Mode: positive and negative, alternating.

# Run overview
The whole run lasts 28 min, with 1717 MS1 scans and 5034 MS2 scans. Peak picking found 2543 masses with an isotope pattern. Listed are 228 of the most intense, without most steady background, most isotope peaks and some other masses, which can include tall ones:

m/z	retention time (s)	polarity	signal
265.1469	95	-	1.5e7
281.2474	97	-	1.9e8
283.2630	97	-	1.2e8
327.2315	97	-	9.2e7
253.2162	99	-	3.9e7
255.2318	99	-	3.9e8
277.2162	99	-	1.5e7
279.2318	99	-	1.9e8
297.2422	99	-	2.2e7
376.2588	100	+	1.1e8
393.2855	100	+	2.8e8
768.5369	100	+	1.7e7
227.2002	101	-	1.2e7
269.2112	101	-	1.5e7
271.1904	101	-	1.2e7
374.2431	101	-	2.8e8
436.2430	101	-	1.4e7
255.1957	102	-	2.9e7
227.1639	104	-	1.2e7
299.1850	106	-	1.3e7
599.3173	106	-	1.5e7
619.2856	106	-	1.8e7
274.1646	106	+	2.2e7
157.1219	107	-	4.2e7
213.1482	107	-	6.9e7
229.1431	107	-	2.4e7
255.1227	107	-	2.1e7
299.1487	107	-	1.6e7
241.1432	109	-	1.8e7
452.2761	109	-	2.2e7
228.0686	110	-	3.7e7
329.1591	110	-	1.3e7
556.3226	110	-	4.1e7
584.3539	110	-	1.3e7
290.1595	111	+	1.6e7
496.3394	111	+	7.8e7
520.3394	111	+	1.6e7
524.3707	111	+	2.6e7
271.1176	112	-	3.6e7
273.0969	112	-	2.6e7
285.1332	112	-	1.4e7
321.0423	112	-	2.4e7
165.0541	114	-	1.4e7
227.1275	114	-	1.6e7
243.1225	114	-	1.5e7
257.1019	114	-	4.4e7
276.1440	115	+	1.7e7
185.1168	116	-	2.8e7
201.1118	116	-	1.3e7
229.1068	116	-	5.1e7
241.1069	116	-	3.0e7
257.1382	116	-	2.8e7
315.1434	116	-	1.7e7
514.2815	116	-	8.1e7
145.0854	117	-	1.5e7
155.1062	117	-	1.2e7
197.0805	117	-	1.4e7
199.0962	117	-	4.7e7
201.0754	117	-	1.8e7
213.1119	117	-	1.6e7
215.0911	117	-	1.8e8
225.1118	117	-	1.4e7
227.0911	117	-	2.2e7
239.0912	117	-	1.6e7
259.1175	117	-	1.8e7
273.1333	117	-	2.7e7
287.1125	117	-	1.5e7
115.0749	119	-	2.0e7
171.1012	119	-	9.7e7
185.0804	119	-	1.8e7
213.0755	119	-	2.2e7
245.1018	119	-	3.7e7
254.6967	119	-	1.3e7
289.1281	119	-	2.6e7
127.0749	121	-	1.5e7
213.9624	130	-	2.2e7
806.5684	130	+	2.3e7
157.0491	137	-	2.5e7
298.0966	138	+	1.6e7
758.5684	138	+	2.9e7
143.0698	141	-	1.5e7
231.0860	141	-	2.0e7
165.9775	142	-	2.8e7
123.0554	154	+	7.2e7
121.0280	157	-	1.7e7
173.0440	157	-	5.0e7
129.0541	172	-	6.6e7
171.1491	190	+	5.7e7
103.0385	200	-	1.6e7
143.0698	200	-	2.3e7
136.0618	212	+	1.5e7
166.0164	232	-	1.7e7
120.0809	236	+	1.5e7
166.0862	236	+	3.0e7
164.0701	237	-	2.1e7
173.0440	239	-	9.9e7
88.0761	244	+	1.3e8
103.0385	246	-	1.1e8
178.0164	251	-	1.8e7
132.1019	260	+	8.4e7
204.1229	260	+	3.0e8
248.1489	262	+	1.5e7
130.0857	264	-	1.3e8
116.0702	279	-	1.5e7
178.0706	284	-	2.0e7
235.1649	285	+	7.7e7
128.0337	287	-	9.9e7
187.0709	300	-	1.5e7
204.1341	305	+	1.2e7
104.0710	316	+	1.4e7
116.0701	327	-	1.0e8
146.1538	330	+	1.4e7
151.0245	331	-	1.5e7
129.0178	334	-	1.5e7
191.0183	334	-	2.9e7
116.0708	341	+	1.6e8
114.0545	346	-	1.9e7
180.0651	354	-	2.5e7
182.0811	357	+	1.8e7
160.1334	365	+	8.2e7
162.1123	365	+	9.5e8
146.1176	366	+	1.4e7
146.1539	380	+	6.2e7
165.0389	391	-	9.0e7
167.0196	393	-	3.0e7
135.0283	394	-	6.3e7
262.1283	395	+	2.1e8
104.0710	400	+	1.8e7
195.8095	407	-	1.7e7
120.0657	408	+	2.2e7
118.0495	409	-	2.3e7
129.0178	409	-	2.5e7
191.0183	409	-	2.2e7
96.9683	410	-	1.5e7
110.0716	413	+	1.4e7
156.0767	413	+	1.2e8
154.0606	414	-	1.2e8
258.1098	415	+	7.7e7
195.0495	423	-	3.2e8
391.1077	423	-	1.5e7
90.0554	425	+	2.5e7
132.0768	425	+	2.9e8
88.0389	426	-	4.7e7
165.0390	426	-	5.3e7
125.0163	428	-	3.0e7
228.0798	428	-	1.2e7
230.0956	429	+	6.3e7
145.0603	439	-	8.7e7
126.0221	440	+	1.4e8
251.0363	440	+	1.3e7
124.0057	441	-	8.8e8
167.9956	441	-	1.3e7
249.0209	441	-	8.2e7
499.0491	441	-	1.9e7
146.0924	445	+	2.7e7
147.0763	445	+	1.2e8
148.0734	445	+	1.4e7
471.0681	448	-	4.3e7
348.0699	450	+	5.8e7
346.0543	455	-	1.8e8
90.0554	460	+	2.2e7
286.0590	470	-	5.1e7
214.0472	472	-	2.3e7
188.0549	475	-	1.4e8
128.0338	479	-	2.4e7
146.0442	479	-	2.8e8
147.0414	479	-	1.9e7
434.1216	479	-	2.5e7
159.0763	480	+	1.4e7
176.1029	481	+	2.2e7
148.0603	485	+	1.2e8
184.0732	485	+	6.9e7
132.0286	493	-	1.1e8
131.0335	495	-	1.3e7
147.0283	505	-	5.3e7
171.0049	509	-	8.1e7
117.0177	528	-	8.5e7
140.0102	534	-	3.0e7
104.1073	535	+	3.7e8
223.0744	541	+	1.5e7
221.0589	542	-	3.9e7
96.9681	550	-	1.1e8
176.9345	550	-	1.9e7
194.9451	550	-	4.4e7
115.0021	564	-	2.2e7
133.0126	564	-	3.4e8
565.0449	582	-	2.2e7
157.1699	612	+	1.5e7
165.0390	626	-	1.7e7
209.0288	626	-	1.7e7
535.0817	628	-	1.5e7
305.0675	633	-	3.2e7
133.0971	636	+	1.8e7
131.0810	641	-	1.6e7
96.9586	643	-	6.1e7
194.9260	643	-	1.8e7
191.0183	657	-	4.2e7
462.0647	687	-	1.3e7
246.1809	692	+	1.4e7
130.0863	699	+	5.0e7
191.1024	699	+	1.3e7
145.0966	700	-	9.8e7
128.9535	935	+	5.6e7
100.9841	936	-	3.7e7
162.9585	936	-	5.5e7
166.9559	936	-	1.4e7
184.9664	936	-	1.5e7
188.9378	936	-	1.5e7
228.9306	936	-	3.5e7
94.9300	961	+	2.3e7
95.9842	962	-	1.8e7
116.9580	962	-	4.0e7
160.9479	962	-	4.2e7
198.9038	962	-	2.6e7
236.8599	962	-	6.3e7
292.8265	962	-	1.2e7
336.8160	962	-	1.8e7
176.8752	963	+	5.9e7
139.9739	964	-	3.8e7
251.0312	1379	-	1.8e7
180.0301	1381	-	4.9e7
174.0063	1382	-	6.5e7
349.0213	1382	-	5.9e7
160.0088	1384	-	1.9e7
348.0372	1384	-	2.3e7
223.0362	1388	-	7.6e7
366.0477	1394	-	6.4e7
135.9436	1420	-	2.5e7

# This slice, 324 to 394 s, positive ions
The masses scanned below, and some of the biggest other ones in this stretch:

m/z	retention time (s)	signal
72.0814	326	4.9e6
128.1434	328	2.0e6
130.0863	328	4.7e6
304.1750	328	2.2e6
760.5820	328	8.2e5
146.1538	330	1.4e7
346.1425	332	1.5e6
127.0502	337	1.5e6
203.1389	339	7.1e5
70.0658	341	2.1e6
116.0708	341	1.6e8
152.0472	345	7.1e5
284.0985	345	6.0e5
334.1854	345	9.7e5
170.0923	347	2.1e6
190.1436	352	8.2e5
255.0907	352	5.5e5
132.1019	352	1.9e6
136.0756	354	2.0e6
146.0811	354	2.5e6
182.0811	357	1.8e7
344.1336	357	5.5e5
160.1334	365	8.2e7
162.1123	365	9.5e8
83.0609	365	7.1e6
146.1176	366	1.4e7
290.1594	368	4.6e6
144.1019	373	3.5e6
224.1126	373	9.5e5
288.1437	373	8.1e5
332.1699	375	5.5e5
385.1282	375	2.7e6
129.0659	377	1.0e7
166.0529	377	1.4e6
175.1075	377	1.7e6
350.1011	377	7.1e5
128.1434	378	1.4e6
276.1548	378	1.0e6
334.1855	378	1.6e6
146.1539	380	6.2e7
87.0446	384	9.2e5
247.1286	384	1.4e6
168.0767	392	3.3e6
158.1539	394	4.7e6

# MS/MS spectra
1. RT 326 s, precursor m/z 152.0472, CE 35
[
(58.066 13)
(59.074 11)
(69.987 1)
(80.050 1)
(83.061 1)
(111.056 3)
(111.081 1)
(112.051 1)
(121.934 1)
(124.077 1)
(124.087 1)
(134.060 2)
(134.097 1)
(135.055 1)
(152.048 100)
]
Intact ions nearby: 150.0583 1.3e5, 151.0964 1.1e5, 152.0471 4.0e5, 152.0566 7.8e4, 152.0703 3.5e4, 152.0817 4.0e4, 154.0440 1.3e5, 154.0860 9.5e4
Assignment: Fragments with one fitting formula: 80.050 C5H6N+, 58.066 C3H8N+. Ranked ion formulas (unconfirmed): C4H11NO3P+ 0.21. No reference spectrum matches.

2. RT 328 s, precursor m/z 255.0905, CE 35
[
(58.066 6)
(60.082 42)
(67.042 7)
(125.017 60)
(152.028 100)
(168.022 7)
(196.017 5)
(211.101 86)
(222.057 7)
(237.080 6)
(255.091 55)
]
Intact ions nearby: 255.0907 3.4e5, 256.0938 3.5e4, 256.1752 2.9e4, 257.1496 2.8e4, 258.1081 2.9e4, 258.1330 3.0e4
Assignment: Neutral losses: CO2 to 211.101. Fragments with one fitting formula: 60.082 C3H10N+, 58.066 C3H8N+. Ranked ion formulas (unconfirmed): C10H15N4O2S+ 0.36. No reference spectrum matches.

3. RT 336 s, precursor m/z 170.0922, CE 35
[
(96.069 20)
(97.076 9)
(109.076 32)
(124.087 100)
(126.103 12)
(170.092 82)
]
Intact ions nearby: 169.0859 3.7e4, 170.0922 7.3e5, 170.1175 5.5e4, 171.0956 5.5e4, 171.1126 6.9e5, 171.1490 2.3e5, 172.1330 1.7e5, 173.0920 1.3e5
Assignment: [M+H]+ of C7H11N3O2, probably 1-Methyl-L-histidine, Cn1cnc(CC(N)C(=O)O)c1. Likely class: Carboxylic acids and derivatives.
Chance of each structure for C7H11N3O2 [M+H]+: 1-Methyl-L-histidine, Cn1cnc(CC(N)C(=O)O)c1, p=0.77; 3-methylhistidine, Cn1cncc1CC(N)C(=O)O, p=0.04; other, p=0.19
Peaks: 97.076 C5H9N2+ (loss of C2H3NO2); 109.076 C6H9N2+ (loss of CH3NO2); 124.087 C6H10N3+ (loss of CH2O2); 126.103 C6H12N3+ (loss of CO2); 170.092 precursor

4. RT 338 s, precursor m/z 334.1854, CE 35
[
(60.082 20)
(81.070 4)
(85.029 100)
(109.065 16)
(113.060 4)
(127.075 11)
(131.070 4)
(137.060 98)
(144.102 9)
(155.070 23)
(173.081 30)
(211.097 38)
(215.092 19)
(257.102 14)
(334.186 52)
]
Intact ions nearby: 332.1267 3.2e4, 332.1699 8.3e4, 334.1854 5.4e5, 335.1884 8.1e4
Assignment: [M+H]+ of CAR 8:1;O3, C15H27NO7.
Peaks: 60.082 C3H10N+; 81.070 C6H9+; 85.029 C4H5O2+; 109.065 C7H9O+; 113.060 C6H9O2+; 127.075 C7H11O2+; 131.070 C6H11O3+; 137.060 C8H9O2+; 144.102 C7H14NO2+ (loss of C8H14O5); 155.070 C8H11O3+ (loss of C7H17NO4); 173.081 C8H13O4+ (loss of C7H15NO3); 215.092 C10H15O5+ (loss of C5H13NO2); 257.102 C12H17O6+; 334.186 precursor

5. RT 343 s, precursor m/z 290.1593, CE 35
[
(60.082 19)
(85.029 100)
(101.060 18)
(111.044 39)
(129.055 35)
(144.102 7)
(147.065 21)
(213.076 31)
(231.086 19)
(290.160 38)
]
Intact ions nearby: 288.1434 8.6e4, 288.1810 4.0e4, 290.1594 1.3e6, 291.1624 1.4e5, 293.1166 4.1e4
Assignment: [M+H]+ of CAR 6:1;O2, C13H23NO6; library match, given at the level the spectrum supports. Belongs to acylcarnitine.
Peaks: 60.082 C3H10N+; 85.029 C4H5O2+; 101.060 C5H9O2+ (loss of C8H15NO4); 111.044 C6H7O2+ (loss of C7H17NO4); 129.055 C6H9O3+ (loss of C7H15NO3); 144.102 C7H14NO2+ (loss of C6H10O4); 213.076 C10H13O5+; 231.086 C10H15O6+ (loss of C3H9N); 290.160 precursor

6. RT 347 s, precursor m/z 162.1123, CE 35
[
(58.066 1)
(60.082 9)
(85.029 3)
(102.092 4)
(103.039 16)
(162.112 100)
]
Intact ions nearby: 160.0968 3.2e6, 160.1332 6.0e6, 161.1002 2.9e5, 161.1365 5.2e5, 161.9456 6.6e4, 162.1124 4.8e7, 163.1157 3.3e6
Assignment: Composition C7H16NO3+; not identified further.
Peaks: 58.066 C3H8N+ (loss of C4H8O3); 60.082 C3H10N+ (loss of C4H6O3); 85.029 C4H5O2+; 102.092 C5H12NO+ (loss of C2H4O2); 103.039 C4H7O3+ (loss of C3H9N); 162.112 precursor

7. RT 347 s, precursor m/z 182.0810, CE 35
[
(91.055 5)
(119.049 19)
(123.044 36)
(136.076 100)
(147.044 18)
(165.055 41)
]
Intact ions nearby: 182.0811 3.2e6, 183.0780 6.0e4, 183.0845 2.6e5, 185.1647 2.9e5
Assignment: Putatively Tyrosine (C9H11NO3, [M+H]+): NC(Cc1ccc(O)cc1)C(=O)O. Belongs to Carboxylic acids and derivatives.
Peaks: 91.055 C7H7+ (loss of C2H5NO3); 119.049 C8H7O+ (loss of CH5NO2); 123.044 C7H7O2+ (loss of C2H5NO); 136.076 C8H10NO+ (loss of CH2O2); 147.044 C9H7O2+ (loss of H2O + NH3); 165.055 C9H9O3+ (loss of NH3)

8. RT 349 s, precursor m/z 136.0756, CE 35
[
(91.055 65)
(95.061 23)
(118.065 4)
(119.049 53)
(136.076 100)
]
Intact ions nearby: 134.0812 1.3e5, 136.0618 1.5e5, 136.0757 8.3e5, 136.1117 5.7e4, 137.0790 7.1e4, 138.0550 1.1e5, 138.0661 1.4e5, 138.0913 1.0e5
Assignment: Appears at about the same time as scan 7, whose fragments include this mass, so it may be a piece broken off in the ion source. Going by this scan only: Composition C8H10NO+; not identified further. Possibly formed in the source.
Peaks: 91.055 C7H7+ (loss of CH3NO); 118.065 C8H8N+ (loss of H2O); 119.049 C8H7O+ (loss of NH3); 136.076 precursor

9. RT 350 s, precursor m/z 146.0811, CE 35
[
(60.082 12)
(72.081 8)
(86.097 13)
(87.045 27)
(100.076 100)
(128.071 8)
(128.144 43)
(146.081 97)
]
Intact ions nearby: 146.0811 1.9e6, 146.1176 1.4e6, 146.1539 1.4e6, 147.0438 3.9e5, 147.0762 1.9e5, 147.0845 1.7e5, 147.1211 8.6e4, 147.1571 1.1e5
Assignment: Likely formula C6H11NO3 ([M+H]+, ion C6H12NO3+). Likely class: Carboxylic acids and derivatives.
Chance of each structure for C6H11NO3 [M+H]+: CN1CC(O)CC1C(=O)O, p=0.11; O=C(O)C1CCC(O)CN1, p=0.03; other, p=0.86
Peaks: 60.082 C3H10N+ (loss of C3H2O3); 72.081 C4H10N+ (loss of C2H2O3); 87.045 C4H7O2+ (loss of C2H5NO); 100.076 C5H10NO+ (loss of CH2O2); 128.071 C6H10NO2+ (loss of H2O); 146.081 precursor

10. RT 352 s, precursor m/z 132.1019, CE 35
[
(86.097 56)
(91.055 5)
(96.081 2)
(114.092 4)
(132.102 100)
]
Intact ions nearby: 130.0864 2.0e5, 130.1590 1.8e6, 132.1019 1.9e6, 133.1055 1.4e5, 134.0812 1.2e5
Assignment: Tentatively Isoleucine, CCC(C)C(N)C(=O)O or a related isomer (C6H13NO2, [M+H]+). Likely class: Carboxylic acids and derivatives.
Chance of each structure for C6H13NO2 [M+H]+: Isoleucine, CCC(C)C(N)C(=O)O, p=0.26; Leucine, CC(C)CC(N)C(=O)O, p=0.09; Norleucine, CCCCC(N)C(=O)O, p=0.03; other, p=0.62
Peaks: 86.097 C5H12N+ (loss of CH2O2); 96.081 C6H10N+ (loss of 2 H2O); 114.092 C6H12NO+ (loss of H2O); 132.102 precursor

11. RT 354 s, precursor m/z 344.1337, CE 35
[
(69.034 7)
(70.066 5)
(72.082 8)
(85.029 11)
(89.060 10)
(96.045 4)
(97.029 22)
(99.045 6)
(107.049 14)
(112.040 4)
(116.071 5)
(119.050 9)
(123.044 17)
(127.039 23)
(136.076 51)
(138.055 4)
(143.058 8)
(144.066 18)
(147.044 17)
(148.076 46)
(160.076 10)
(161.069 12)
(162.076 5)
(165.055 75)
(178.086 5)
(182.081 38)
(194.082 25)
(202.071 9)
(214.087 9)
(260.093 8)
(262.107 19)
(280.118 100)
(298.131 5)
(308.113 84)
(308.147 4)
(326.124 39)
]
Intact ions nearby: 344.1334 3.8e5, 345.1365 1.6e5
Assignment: Neutral losses: H2O to 326.124, 2 H2O to 308.113, CH2O2 + H2O to 280.118, C6H10O5 to 182.081. Fragments with one fitting formula: 89.060 C4H9O2+, 85.029 C4H5O2+, 72.082 C4H10N+, 70.066 C4H8N+. No formula scored well. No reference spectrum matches. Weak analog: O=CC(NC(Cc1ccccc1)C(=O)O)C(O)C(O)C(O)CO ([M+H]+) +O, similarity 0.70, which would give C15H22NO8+.

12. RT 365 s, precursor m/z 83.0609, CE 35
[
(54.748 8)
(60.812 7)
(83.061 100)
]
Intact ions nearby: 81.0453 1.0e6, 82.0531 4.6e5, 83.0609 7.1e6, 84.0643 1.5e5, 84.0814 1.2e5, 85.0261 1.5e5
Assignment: Best ion formula, uncertain: C4H7N2+. This ion alone may not settle the call.

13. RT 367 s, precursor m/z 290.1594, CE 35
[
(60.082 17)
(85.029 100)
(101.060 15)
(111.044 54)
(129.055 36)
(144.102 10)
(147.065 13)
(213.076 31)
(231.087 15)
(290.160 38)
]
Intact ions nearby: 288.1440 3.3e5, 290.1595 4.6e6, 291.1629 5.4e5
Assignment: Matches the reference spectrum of CAR 6:1;O2: C13H23NO6, ion [M+H]+. Belongs to acylcarnitine.
Peaks: 60.082 C3H10N+; 85.029 C4H5O2+; 101.060 C5H9O2+ (loss of C8H15NO4); 111.044 C6H7O2+ (loss of C7H17NO4); 129.055 C6H9O3+ (loss of C7H15NO3); 144.102 C7H14NO2+ (loss of C6H10O4); 213.076 C10H13O5+; 231.087 C10H15O6+ (loss of C3H9N); 290.160 precursor

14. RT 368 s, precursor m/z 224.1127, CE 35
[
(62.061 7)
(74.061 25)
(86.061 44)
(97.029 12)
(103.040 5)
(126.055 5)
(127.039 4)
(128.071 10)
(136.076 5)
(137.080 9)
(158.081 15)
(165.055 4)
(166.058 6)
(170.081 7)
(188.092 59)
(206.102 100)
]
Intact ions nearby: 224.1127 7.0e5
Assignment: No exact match. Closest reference: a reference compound, CC(NC(C=O)C(O)C(O)C(O)CO)C(O)O ([M+H]+ 254.1234), shifted by -30.0106 (-CH2O). Ion C8H18NO6+, neutral C8H17NO6. The link is tentative.
Peaks: 62.061 C2H8NO+ (loss of C6H10O5); 74.061 C3H8NO+ (loss of C5H10O5); 86.061 C4H8NO+ (loss of C4H10O5); 97.029 C5H5O2+; 103.040 C4H7O3+ (loss of C4H11NO3); 126.055 C6H8NO2+; 127.039 C6H7O3+; 128.071 C6H10NO2+; 158.081 C7H12NO3+; 170.081 C8H12NO3+ (loss of 3 H2O); 188.092 C8H14NO4+ (loss of 2 H2O); 206.102 C8H16NO5+ (loss of H2O)

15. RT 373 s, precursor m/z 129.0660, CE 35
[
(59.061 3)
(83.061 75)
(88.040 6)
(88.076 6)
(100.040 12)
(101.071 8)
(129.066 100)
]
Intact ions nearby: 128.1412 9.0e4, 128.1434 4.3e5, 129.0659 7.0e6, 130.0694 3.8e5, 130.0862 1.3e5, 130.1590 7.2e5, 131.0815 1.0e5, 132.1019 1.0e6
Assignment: Likely formula C5H8N2O2 ([M+H]+, ion C5H9N2O2+). Likely class: Carboxylic acids and derivatives.
Chance of each structure for C5H8N2O2 [M+H]+: 1,2,5,6-tetrahydropyrimidine-6-carboxylic acid, O=C(O)C1CC=NCN1, p=0.10; 1,2,3,6-tetrahydropyrazine-2-carboxylic acid, O=C(O)C1CN=CCN1, p=0.08; other, p=0.82
Peaks: 59.061 C2H7N2+ (loss of C3H2O2); 83.061 C4H7N2+ (loss of CH2O2); 88.040 C3H6NO2+ (loss of C2H3N); 100.040 C4H6NO2+ (loss of CH3N); 101.071 C4H9N2O+ (loss of CO); 129.066 precursor

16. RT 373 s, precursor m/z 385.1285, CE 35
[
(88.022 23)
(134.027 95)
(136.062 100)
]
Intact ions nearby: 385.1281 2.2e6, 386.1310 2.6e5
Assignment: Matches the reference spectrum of S-adenosylhomocysteine. Formula C14H20N6O5S, ion [M+H]+, structure Nc1ncnc2c1ncn2C1OC(CSCCC(N)C(=O)O)C(O)C1O. Belongs to Nucleosides, nucleotides, and analogues > 5-deoxyribonucleosides.
Peaks: 88.022 C3H6NS+; 134.027 C4H8NO2S+

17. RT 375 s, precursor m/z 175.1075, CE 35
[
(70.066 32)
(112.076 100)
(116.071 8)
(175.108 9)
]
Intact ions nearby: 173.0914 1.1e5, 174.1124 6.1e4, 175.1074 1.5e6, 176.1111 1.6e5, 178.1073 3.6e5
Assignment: Likely formula C7H14N2O3 ([M+H]+, ion C7H15N2O3+).
Peaks: 70.066 C4H8N+ (loss of C3H7NO3); 112.076 C6H10NO+ (loss of CH5NO2); 116.071 C5H10NO2+ (loss of C2H5NO); 175.108 precursor

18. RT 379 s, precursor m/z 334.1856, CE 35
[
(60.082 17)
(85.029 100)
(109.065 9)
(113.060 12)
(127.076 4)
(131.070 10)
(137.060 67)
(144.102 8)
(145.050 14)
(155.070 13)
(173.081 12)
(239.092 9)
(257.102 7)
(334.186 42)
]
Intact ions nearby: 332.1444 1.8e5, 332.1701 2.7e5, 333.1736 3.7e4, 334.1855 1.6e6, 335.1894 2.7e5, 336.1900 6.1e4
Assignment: [M+H]+ of CAR 8:1;O3, C15H27NO7.
Peaks: 60.082 C3H10N+; 85.029 C4H5O2+; 109.065 C7H9O+; 113.060 C6H9O2+; 127.076 C7H11O2+; 131.070 C6H11O3+; 137.060 C8H9O2+; 144.102 C7H14NO2+ (loss of C8H14O5); 145.050 C6H9O4+ (loss of C9H19NO3); 155.070 C8H11O3+ (loss of C7H17NO4); 173.081 C8H13O4+ (loss of C7H15NO3); 239.092 C12H15O5+; 257.102 C12H17O6+; 334.186 precursor

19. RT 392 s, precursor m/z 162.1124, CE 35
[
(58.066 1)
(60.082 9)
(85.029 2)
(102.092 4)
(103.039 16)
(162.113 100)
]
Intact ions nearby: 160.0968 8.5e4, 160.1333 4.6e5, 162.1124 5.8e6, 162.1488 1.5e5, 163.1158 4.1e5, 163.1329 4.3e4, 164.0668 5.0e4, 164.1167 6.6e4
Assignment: Composition C7H16NO3+; not identified further.
Peaks: 58.066 C3H8N+ (loss of C4H8O3); 60.082 C3H10N+ (loss of C4H6O3); 85.029 C4H5O2+; 102.092 C5H12NO+ (loss of C2H4O2); 103.039 C4H7O3+ (loss of C3H9N); 162.113 precursor

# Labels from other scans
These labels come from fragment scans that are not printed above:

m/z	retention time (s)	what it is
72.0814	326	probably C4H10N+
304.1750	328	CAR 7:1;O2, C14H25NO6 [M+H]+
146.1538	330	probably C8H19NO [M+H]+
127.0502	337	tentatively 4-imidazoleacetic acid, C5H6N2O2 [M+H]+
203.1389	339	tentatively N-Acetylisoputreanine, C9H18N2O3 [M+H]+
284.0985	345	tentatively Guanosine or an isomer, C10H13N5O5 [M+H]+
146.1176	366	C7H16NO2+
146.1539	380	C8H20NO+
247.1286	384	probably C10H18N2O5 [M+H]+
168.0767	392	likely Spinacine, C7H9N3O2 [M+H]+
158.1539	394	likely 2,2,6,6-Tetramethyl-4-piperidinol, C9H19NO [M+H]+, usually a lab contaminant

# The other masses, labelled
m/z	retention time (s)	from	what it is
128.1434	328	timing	probably [M+H-H2O]+ of the molecule that gives 146.1538 (C8H19NO)
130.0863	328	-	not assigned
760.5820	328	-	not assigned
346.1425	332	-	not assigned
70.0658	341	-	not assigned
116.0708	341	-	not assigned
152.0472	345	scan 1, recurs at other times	not assigned (perhaps background, or a peak's tail)
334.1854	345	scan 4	CAR 8:1;O3, C15H27NO7 [M+H]+
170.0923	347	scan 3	likely 1-Methyl-L-histidine, C7H11N3O2 [M+H]+
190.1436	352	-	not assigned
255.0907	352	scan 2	not assigned
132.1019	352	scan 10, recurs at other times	tentatively Isoleucine or an isomer, C6H13NO2 [M+H]+ (perhaps background, or a peak's tail)
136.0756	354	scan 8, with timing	C8H10NO+, probably an in-source fragment of the molecule that gives 182.0811 (putatively Tyrosine)
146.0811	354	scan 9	probably C6H11NO3 [M+H]+
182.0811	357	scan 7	putatively Tyrosine, C9H11NO3 [M+H]+
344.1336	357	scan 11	not assigned
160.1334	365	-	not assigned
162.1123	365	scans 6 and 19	C7H16NO3+
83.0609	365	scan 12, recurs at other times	tentatively C4H7N2+ (perhaps background, or a peak's tail)
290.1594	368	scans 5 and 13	putatively CAR 6:1;O2, C13H23NO6 [M+H]+
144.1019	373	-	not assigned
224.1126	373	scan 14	probably C8H17NO6 [M+H]+
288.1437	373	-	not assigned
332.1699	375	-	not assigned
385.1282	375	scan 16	putatively S-adenosylhomocysteine, C14H20N6O5S [M+H]+
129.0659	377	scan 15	probably C5H8N2O2 [M+H]+
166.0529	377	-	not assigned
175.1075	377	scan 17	probably C7H14N2O3 [M+H]+
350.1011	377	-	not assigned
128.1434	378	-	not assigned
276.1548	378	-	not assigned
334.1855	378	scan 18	CAR 8:1;O3, C15H27NO7 [M+H]+
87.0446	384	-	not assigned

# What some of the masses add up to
- At 330 s, 2 masses probably come from one molecule, C8H19NO: 146.1538 [M+H]+ and 128.1434 [M+H-H2O]+.
- At 357 s, 2 masses probably come from one molecule, putatively Tyrosine (C9H11NO3): 182.0811 [M+H]+ and 136.0756 fragment.